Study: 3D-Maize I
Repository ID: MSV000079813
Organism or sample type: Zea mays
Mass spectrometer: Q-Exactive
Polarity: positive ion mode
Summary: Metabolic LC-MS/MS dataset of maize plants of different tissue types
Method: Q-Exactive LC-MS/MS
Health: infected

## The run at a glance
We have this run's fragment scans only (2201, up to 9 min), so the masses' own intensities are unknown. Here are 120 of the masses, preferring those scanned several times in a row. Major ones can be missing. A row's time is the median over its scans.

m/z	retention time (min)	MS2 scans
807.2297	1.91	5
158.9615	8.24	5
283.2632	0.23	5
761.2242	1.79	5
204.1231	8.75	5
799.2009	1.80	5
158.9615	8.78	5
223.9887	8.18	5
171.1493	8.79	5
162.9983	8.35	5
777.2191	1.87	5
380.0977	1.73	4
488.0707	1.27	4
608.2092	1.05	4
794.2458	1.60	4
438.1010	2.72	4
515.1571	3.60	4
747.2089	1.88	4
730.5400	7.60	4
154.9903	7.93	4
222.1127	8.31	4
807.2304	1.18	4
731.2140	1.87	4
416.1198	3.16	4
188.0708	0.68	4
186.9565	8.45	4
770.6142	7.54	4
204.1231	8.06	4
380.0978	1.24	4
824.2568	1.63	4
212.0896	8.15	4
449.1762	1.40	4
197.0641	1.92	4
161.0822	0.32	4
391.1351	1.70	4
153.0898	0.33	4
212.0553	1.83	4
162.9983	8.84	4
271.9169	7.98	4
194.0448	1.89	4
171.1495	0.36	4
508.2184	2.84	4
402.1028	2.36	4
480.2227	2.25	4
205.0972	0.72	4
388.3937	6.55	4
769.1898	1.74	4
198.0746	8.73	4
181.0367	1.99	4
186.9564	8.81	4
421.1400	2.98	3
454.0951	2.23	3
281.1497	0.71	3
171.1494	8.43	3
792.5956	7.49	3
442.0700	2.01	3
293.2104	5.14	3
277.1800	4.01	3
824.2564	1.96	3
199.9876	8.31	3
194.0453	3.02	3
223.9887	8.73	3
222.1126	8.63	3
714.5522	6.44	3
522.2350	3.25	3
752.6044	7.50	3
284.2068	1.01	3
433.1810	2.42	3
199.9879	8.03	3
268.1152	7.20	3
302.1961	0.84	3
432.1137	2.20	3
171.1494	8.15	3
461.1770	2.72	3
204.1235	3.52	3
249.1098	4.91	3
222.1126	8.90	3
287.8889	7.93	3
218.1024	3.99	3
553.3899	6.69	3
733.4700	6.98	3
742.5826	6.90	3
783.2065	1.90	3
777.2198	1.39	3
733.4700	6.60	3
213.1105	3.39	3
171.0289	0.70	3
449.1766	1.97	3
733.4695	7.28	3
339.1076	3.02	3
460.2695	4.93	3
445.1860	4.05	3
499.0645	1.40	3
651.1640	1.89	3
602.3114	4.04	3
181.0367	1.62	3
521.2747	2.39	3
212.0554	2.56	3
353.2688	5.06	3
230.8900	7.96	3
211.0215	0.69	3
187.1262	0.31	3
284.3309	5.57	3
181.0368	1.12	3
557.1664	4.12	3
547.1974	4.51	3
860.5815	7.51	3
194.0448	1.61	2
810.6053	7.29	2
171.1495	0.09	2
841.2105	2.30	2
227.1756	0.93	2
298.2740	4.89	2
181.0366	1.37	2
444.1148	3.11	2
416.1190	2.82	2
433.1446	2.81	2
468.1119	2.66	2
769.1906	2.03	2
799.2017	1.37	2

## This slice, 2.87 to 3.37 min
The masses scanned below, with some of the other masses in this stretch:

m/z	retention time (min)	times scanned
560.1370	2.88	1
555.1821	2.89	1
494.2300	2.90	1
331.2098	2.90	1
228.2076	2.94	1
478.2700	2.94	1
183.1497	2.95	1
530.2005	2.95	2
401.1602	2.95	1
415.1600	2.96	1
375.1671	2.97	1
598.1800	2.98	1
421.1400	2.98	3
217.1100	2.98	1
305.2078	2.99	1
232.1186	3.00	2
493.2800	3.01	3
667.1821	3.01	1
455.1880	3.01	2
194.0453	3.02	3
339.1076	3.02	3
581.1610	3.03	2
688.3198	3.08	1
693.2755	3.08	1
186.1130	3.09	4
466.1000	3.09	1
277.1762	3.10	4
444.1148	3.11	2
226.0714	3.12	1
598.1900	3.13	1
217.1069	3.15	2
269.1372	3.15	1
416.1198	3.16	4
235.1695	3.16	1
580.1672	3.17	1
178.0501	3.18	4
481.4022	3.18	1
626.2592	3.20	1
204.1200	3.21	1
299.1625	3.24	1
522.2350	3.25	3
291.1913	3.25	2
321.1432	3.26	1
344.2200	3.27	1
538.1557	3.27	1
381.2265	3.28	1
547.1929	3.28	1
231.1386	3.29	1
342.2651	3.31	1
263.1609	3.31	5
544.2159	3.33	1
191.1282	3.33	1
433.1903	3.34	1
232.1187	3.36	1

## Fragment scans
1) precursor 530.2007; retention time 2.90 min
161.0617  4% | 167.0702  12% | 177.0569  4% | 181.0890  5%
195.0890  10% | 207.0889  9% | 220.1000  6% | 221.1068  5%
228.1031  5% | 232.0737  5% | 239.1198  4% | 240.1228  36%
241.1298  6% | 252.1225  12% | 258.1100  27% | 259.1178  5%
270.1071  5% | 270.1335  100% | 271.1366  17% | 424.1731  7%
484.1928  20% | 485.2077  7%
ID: Ion formula probably C25H33NNaO10+. This ion alone may not settle the call. (p = 0.79).
Peak assignments: 167.0702 = C9H11O3+ | 228.1031 = C14H14NO2+ | 232.0737 = C14H11NNaO+ | 240.1228 = C12H18NO4+ | 241.1298 = C9H21O7+ | 258.1100 = C13H17NNaO3+ | 259.1178 = C12H19O6+ | 424.1731 = C22H27NNaO6+

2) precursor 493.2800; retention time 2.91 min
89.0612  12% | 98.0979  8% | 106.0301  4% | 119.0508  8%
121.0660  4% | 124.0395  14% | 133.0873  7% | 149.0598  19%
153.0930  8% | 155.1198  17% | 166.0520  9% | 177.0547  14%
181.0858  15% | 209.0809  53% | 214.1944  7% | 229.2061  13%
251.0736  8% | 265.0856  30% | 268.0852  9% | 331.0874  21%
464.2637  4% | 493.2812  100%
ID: Ion C28H37N4O4+, likely [M+H]+ of C28H36N4O4; structure open. A better scan would help confirm this. (p = 0.84).
Structure candidates for C28H36N4O4 [M+H]+, most likely first: O=C1C2c3cc(ccc3OC2c2ccc(O)cc2)C2CC(O)=NCCCN1CCCCNCCCN2, p=0.28 | O=C1CC2NCCCNCCCCN(CCCN1)C(=O)C=Cc1ccc(O)c(c1)Oc1ccc2cc1, p=0.10 | O=C1CC2NCCCNCCCCN(CCCN1)C(=O)C1c3c(cccc32)OC1c1ccc(O)cc1, p=0.09 | O=C1CC2NCCCCNCCCN(CCCN1)C(=O)C1c3cc2ccc3OC1c1ccc(O)cc1, p=0.05 | something else, p=0.48
Peak assignments: 121.0660 = C8H9O+ | 124.0395 = C6H6NO2+ | 149.0598 = C9H9O2+ | 177.0547 = C10H9O3+ | 181.0858 = C10H13O3+ | 209.0809 = C11H13O4+ | 268.0852 = C15H12N2O3+• | 493.2812 = C28H37N4O4+ precursor

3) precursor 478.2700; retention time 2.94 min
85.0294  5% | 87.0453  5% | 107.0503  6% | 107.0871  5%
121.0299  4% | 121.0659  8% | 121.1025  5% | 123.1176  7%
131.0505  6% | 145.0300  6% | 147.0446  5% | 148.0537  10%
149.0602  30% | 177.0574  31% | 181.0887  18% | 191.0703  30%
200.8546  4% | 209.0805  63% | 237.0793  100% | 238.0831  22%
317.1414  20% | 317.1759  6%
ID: Fragments with one fitting formula: 123.1176 C9H15+, 121.0659 C8H9O+, 107.0503 C7H7O+, 85.0294 C4H5O2+.

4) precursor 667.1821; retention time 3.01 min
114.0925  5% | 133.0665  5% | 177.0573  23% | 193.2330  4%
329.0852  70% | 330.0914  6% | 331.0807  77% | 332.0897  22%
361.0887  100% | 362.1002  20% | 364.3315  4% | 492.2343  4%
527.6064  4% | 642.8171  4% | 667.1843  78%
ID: Ion C28H36NaO17+, likely [M+Na]+ of C28H36O17; structure open. (p = 0.70). Likely class: Carboxylic acids and derivatives.
Peak assignments: 329.0852 = C12H18NaO9+ | 332.0897 = C17H16O7+• | 667.1843 = C28H36NaO17+ precursor

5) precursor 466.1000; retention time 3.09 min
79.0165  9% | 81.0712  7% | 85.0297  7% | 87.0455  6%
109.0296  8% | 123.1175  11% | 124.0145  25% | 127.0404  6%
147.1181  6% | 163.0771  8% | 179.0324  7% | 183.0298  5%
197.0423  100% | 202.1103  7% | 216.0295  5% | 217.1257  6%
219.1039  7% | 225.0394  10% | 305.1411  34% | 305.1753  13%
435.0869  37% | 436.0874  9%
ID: Fragments with one fitting formula: 147.1181 C11H15+, 123.1175 C9H15+, 109.0296 C6H5O2+.

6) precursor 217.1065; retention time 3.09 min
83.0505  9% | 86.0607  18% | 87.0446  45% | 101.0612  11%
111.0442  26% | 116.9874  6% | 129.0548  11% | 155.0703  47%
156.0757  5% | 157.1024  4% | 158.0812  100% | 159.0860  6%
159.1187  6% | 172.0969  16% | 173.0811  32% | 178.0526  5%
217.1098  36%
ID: Ion formula probably C10H17O5+. May be an in-source fragment. (p = 0.69).
Peak assignments: 87.0446 = C4H7O2+ | 111.0442 = C6H7O2+ | 129.0548 = C6H9O3+ | 155.0703 = C8H11O3+ | 173.0811 = C8H13O4+ | 217.1098 = C10H17O5+ precursor

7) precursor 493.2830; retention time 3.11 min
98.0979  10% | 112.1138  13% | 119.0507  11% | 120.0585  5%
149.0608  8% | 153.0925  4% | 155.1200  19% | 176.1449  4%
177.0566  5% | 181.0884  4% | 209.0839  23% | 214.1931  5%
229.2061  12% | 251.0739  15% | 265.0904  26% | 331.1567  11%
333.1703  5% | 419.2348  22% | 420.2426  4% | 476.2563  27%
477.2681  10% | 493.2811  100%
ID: Ion C28H37N4O4+, likely [M+H]+ of C28H36N4O4; structure open. A better scan would help confirm this. (p = 0.73).
Structure candidates for C28H36N4O4 [M+H]+, most likely first: O=C1C2c3cc(ccc3OC2c2ccc(O)cc2)C2CC(O)=NCCCN1CCCCNCCCN2, p=0.28 | O=C1CC2NCCCNCCCCN(CCCN1)C(=O)C=Cc1ccc(O)c(c1)Oc1ccc2cc1, p=0.08 | O=C1CC2NCCCNCCCCN(CCCN1)C(=O)C1c3c(cccc32)OC1c1ccc(O)cc1, p=0.04 | something else, p=0.60
Peak assignments: 149.0608 = C9H9O2+ | 181.0884 = C13H11N+• | 265.0904 = C20H11N+• | 331.1567 = C20H19N4O+ | 333.1703 = C20H21N4O+ | 419.2348 = C26H31N2O3+ | 420.2426 = C26H32N2O3+• | 476.2563 = C28H34N3O4+ | 493.2811 = C28H37N4O4+ precursor

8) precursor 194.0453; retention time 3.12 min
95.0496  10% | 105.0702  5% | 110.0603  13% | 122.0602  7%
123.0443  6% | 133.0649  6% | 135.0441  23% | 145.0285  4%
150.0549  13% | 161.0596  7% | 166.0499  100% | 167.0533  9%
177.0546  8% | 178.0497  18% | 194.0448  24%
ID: The ion is C9H8NO4+. (p = 0.90).
Peak assignments: 95.0496 = C6H7O+ | 110.0603 = C6H8NO+ | 122.0602 = C7H8NO+ | 123.0443 = C7H7O2+ | 135.0441 = C8H7O2+ | 150.0549 = C8H8NO2+ | 166.0499 = C8H8NO3+ | 194.0448 = C9H8NO4+ precursor

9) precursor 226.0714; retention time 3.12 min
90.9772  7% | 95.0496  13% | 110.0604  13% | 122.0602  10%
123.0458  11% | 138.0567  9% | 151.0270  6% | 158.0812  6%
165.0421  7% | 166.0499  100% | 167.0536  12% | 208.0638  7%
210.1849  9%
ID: Tentatively HDMBOA, COc1ccc2c(c1)OC(O)C(=O)N2OC (C10H11NO5, [M+H]+). (p = 0.64).
Structure candidates for C10H11NO5 [M+H]+, most likely first: HDMBOA, COc1ccc2c(c1)OC(O)C(=O)N2OC, p=0.64 | 4-hydroxy-2,7-dimethoxy-1,4-benzoxazin-3-one, COc1ccc2c(c1)OC(OC)C(=O)N2O, p=0.04 | COC(=O)C(=O)Nc1cc(OC)ccc1O (in silico), p=0.03 | something else, p=0.29
Peak assignments: 95.0496 = C6H7O+ | 110.0604 = C6H8NO+ | 122.0602 = C7H8NO+ | 166.0499 = C8H8NO3+

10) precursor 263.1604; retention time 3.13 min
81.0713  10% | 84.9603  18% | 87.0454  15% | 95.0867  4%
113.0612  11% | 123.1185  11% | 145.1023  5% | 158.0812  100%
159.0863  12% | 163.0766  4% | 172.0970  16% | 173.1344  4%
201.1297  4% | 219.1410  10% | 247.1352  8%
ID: Ion formula probably C11H23N2O5+. A better scan would help confirm this. (p = 0.78).
Peak assignments: 95.0867 = C7H11+ | 158.0812 = C7H12NO3+ | 163.0766 = C10H11O2+ | 172.0970 = C8H14NO3+

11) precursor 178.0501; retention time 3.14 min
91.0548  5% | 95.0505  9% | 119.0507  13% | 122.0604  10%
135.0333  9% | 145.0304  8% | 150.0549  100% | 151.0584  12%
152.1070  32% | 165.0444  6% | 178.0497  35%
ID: Ion C9H8NO3+, likely [M+H]+ of C9H7NO3; structure open. A better scan would help confirm this. (p = 0.81).
Peak assignments: 91.0548 = C7H7+ | 122.0604 = C7H8NO+ | 150.0549 = C8H8NO2+ | 178.0497 = C9H8NO3+ precursor

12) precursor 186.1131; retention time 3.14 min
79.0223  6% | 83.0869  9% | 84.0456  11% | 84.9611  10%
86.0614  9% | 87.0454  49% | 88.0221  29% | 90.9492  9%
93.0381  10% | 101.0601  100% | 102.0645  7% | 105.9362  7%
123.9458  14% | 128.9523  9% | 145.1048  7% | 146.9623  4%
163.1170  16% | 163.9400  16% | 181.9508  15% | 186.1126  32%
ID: Ion formula probably C9H16NO3+.

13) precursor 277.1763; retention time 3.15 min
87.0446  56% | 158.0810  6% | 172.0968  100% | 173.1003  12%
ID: Ion formula probably C12H25N2O5+. (p = 0.90).
Peak assignments: 87.0446 = C4H7O2+ | 158.0810 = C7H12NO3+ | 172.0968 = C8H14NO3+

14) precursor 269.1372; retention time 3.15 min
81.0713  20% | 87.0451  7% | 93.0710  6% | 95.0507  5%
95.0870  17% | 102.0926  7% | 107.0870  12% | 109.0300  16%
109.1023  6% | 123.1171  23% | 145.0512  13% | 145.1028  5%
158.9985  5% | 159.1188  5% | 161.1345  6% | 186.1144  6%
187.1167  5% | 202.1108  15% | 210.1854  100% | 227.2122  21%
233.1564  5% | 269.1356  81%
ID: Fragments with one fitting formula: 123.1171 C9H15+, 109.1023 C8H13+, 93.0710 C7H9+, 87.0451 C4H7O2+.

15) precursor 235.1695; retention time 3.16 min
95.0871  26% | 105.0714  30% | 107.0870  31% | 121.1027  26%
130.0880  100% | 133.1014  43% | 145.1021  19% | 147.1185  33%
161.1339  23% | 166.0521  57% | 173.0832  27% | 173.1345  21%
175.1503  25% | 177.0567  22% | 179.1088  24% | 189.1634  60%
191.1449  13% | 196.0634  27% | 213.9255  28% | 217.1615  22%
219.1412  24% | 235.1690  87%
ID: Ion C15H23O2+, likely [M+H]+ of C15H22O2; structure open. Some main peaks are unassigned, so the spectrum may be mixed.

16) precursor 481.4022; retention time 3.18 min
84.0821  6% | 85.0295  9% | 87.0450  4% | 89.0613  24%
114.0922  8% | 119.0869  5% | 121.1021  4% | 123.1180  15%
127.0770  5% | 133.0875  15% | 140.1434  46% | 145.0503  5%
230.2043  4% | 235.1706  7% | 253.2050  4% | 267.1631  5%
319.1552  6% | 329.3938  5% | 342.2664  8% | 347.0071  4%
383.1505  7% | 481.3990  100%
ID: Tentatively Bis(2,2,6,6-tetramethyl-4-piperidyl)sebacate, CC1(C)CC(OC(=O)CCCCCCCCC(=O)OC2CC(C)(C)NC(C)(C)C2)CC(C)(C)N1 (C28H52N2O4, [M+H]+). A better scan would help confirm this. (p = 0.58).
Structure candidates for C28H52N2O4 [M+H]+, most likely first: Bis(2,2,6,6-tetramethyl-4-piperidyl)sebacate, CC1(C)CC(OC(=O)CCCCCCCCC(=O)OC2CC(C)(C)NC(C)(C)C2)CC(C)(C)N1, p=0.58 | something else, p=0.42
Peak assignments: 85.0295 = C4H5O2+ | 87.0450 = C4H7O2+ | 114.0922 = C6H12NO+ | 121.1021 = C9H13+ | 123.1180 = C9H15+ | 140.1434 = C9H18N+ | 145.0503 = C6H9O4+ | 235.1706 = C15H23O2+ | 342.2664 = C19H36NO4+ | 481.3990 = C28H53N2O4+ precursor

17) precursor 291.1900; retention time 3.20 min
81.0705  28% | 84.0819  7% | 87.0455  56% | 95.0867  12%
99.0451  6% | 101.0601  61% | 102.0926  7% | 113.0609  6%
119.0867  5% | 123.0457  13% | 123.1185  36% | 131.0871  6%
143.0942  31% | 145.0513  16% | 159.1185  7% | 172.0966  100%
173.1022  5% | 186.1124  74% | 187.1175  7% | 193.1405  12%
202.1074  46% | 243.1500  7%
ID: Ranked ion formulas (unconfirmed): C13H27N2O5+ 0.12. Fragments with one fitting formula: 119.0867 C9H11+, 101.0601 C5H9O2+, 95.0867 C7H11+, 84.0819 C5H10N+, 81.0705 C6H9+.

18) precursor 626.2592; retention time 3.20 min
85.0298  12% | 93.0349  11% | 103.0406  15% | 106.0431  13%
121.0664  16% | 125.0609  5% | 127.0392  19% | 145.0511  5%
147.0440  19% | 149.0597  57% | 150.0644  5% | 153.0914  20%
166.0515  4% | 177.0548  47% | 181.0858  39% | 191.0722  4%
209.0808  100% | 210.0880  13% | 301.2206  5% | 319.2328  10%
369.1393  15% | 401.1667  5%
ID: Ion formula probably C33H40NO11+. (p = 0.75).
Peak assignments: 125.0609 = C7H9O2+ | 127.0392 = C6H7O3+ | 147.0440 = C9H7O2+ | 149.0597 = C9H9O2+ | 153.0914 = C9H13O2+ | 177.0548 = C10H9O3+ | 181.0858 = C10H13O3+ | 209.0808 = C11H13O4+ | 369.1393 = C14H25O11+

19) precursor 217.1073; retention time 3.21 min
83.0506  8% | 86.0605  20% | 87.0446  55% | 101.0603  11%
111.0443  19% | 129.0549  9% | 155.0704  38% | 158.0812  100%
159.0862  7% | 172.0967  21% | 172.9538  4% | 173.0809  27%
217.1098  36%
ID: Tentatively Azimexon, CC(C)(N1CC1C#N)N1CC1C(N)=O (C9H14N4O, [M+Na]+). The call may need more than this one scan. (p = 0.53).
Structure candidates for C9H14N4O [M+Na]+, most likely first: Azimexon, CC(C)(N1CC1C#N)N1CC1C(N)=O, p=0.53 | something else, p=0.47
Peak assignments: 86.0605 = C4H8NO+ | 158.0812 = C8H11N2Na+• | 173.0809 = C7H10N4Na+

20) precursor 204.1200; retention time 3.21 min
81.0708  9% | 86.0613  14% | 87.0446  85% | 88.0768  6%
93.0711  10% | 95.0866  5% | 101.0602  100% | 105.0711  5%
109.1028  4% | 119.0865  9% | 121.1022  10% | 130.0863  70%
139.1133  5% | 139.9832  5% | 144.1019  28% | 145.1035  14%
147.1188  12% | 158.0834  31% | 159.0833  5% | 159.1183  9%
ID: Not annotated.

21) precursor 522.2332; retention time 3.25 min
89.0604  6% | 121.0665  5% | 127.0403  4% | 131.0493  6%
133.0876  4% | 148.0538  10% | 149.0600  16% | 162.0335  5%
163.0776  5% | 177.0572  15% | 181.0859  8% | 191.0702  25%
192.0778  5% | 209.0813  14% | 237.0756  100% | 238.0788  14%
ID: Ion C26H36NO10+, likely [M+NH4]+ of C26H32O10; structure open. A better scan would help confirm this. (p = 0.82).
Peak assignments: 89.0604 = C4H9O2+ | 127.0403 = C6H7O3+ | 131.0493 = C9H7O+ | 149.0600 = C9H9O2+ | 177.0572 = C13H7N+• | 181.0859 = C10H13O3+ | 191.0702 = C11H11O3+ | 209.0813 = C11H13O4+ | 237.0756 = C12H13O5+

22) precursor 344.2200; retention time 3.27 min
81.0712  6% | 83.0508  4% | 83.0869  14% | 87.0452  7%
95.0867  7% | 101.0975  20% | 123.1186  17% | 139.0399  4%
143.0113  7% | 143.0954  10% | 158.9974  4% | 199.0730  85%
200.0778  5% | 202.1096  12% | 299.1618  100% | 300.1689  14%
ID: Mass differences fit C2H7N to 299.1618. Fragments with one fitting formula: 95.0867 C7H11+.

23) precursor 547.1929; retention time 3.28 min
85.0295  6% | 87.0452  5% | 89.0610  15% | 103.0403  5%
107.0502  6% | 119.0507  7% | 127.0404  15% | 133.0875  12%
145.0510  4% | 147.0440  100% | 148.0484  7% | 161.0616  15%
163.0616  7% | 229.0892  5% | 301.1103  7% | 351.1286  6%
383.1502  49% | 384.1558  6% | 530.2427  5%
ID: Ion formula probably C31H31O9+. A better scan would help confirm this. (p = 0.84).
Peak assignments: 85.0295 = C4H5O2+ | 87.0452 = C4H7O2+ | 107.0502 = C7H7O+ | 127.0404 = C6H7O3+ | 147.0440 = C9H7O2+ | 163.0616 = C6H11O5+ | 383.1502 = C22H23O6+

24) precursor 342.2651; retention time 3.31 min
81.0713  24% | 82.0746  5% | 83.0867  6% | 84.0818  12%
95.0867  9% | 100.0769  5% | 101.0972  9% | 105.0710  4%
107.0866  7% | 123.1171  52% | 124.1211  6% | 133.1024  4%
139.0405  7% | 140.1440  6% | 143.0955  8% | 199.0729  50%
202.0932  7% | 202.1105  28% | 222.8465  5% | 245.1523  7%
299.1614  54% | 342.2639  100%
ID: Ion formula probably C19H36NO4+.

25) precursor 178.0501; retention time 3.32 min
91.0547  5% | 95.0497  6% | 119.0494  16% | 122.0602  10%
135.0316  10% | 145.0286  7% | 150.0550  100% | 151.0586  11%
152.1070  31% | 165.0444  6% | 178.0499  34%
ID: Ion C9H8NO3+, likely [M+H]+ of C9H7NO3; structure open. (p = 0.78).
Structure candidates for C9H7NO3 [M+H]+, most likely first: 5-Methoxyisatin, COc1ccc2c(c1)C(=O)C(=O)N2, p=0.18 | something else, p=0.82
Peak assignments: 91.0547 = C7H7+ | 95.0497 = C6H7O+ | 119.0494 = C8H7O+ | 122.0602 = C7H8NO+ | 150.0550 = C8H8NO2+ | 178.0499 = C9H8NO3+ precursor

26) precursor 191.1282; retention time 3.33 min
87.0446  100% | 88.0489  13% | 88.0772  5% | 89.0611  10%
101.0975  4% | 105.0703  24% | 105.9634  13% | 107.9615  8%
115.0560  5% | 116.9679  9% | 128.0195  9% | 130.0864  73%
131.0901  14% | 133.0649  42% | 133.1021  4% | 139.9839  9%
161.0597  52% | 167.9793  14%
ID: Ion C9H19O4+, likely [M+H]+ of C9H18O4; structure open. Some main peaks are unassigned, so the spectrum may be mixed.

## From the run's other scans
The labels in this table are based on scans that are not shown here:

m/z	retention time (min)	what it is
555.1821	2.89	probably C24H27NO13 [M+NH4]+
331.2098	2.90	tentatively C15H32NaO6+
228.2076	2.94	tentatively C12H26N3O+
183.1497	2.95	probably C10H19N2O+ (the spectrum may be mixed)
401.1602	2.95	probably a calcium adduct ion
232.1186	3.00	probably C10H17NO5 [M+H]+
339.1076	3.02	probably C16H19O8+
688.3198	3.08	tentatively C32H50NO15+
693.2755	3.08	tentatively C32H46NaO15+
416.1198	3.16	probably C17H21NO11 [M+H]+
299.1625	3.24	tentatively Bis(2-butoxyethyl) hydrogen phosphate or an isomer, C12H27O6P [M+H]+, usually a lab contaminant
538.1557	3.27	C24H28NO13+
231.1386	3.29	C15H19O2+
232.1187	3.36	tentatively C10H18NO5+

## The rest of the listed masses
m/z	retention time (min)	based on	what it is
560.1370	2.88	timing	probably [M+Na]+ of the molecule that gives 555.1821 (C24H27NO13)
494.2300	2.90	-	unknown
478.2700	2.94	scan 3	unknown
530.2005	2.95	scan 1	tentatively C25H33NNaO10+
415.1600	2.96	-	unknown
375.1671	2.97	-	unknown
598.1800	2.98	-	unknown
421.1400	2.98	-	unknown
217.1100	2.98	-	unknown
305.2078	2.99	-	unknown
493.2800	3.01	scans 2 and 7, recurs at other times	probably C28H36N4O4 [M+H]+ (perhaps background, or a peak's tail)
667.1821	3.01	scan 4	probably C28H36O17 [M+Na]+
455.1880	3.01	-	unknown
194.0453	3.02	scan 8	C9H8NO4+
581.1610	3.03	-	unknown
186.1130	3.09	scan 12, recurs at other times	tentatively C9H16NO3+ (perhaps background, or a peak's tail)
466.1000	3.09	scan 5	unknown
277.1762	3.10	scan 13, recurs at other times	tentatively C12H25N2O5+ (perhaps background, or a peak's tail)
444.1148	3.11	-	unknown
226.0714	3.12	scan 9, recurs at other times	tentatively HDMBOA, C10H11NO5 [M+H]+ (perhaps background, or a peak's tail)
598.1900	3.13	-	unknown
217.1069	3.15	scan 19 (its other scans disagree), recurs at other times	tentatively Azimexon, C9H14N4O [M+Na]+ (perhaps background, or a peak's tail)
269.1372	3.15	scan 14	unknown
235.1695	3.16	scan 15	probably C15H22O2 [M+H]+ (the spectrum may be mixed)
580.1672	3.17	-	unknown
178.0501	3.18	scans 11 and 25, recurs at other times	probably C9H7NO3 [M+H]+ (perhaps background, or a peak's tail)
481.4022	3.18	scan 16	tentatively Bis(2,2,6,6-tetramethyl-4-piperidyl)sebacate, C28H52N2O4 [M+H]+, usually a lab contaminant
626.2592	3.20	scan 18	tentatively C33H40NO11+
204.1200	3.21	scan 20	unknown
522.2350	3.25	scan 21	probably C26H32O10 [M+NH4]+
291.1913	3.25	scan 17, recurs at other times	unknown (perhaps background, or a peak's tail)
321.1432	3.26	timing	probably [M+Na]+ of the molecule that gives 299.1625 (tentatively Bis(2-butoxyethyl) hydrogen phosphate or an isomer), usually a lab contaminant
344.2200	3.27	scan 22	unknown
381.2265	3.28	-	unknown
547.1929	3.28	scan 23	tentatively C31H31O9+
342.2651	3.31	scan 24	tentatively C19H36NO4+
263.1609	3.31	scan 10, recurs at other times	tentatively C11H23N2O5+ (perhaps background, or a peak's tail)
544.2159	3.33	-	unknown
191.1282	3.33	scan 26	probably C9H18O4 [M+H]+ (the spectrum may be mixed)
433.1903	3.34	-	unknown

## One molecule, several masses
- At 2.89 min, 2 masses probably come from one molecule, C24H27NO13: 555.1821 [M+NH4]+ and 560.1370 [M+Na]+.
- At 3.24 min, 2 masses probably come from one molecule, tentatively Bis(2-butoxyethyl) hydrogen phosphate or an isomer (C12H27O6P), usually a lab contaminant: 299.1625 [M+H]+ and 321.1432 [M+Na]+.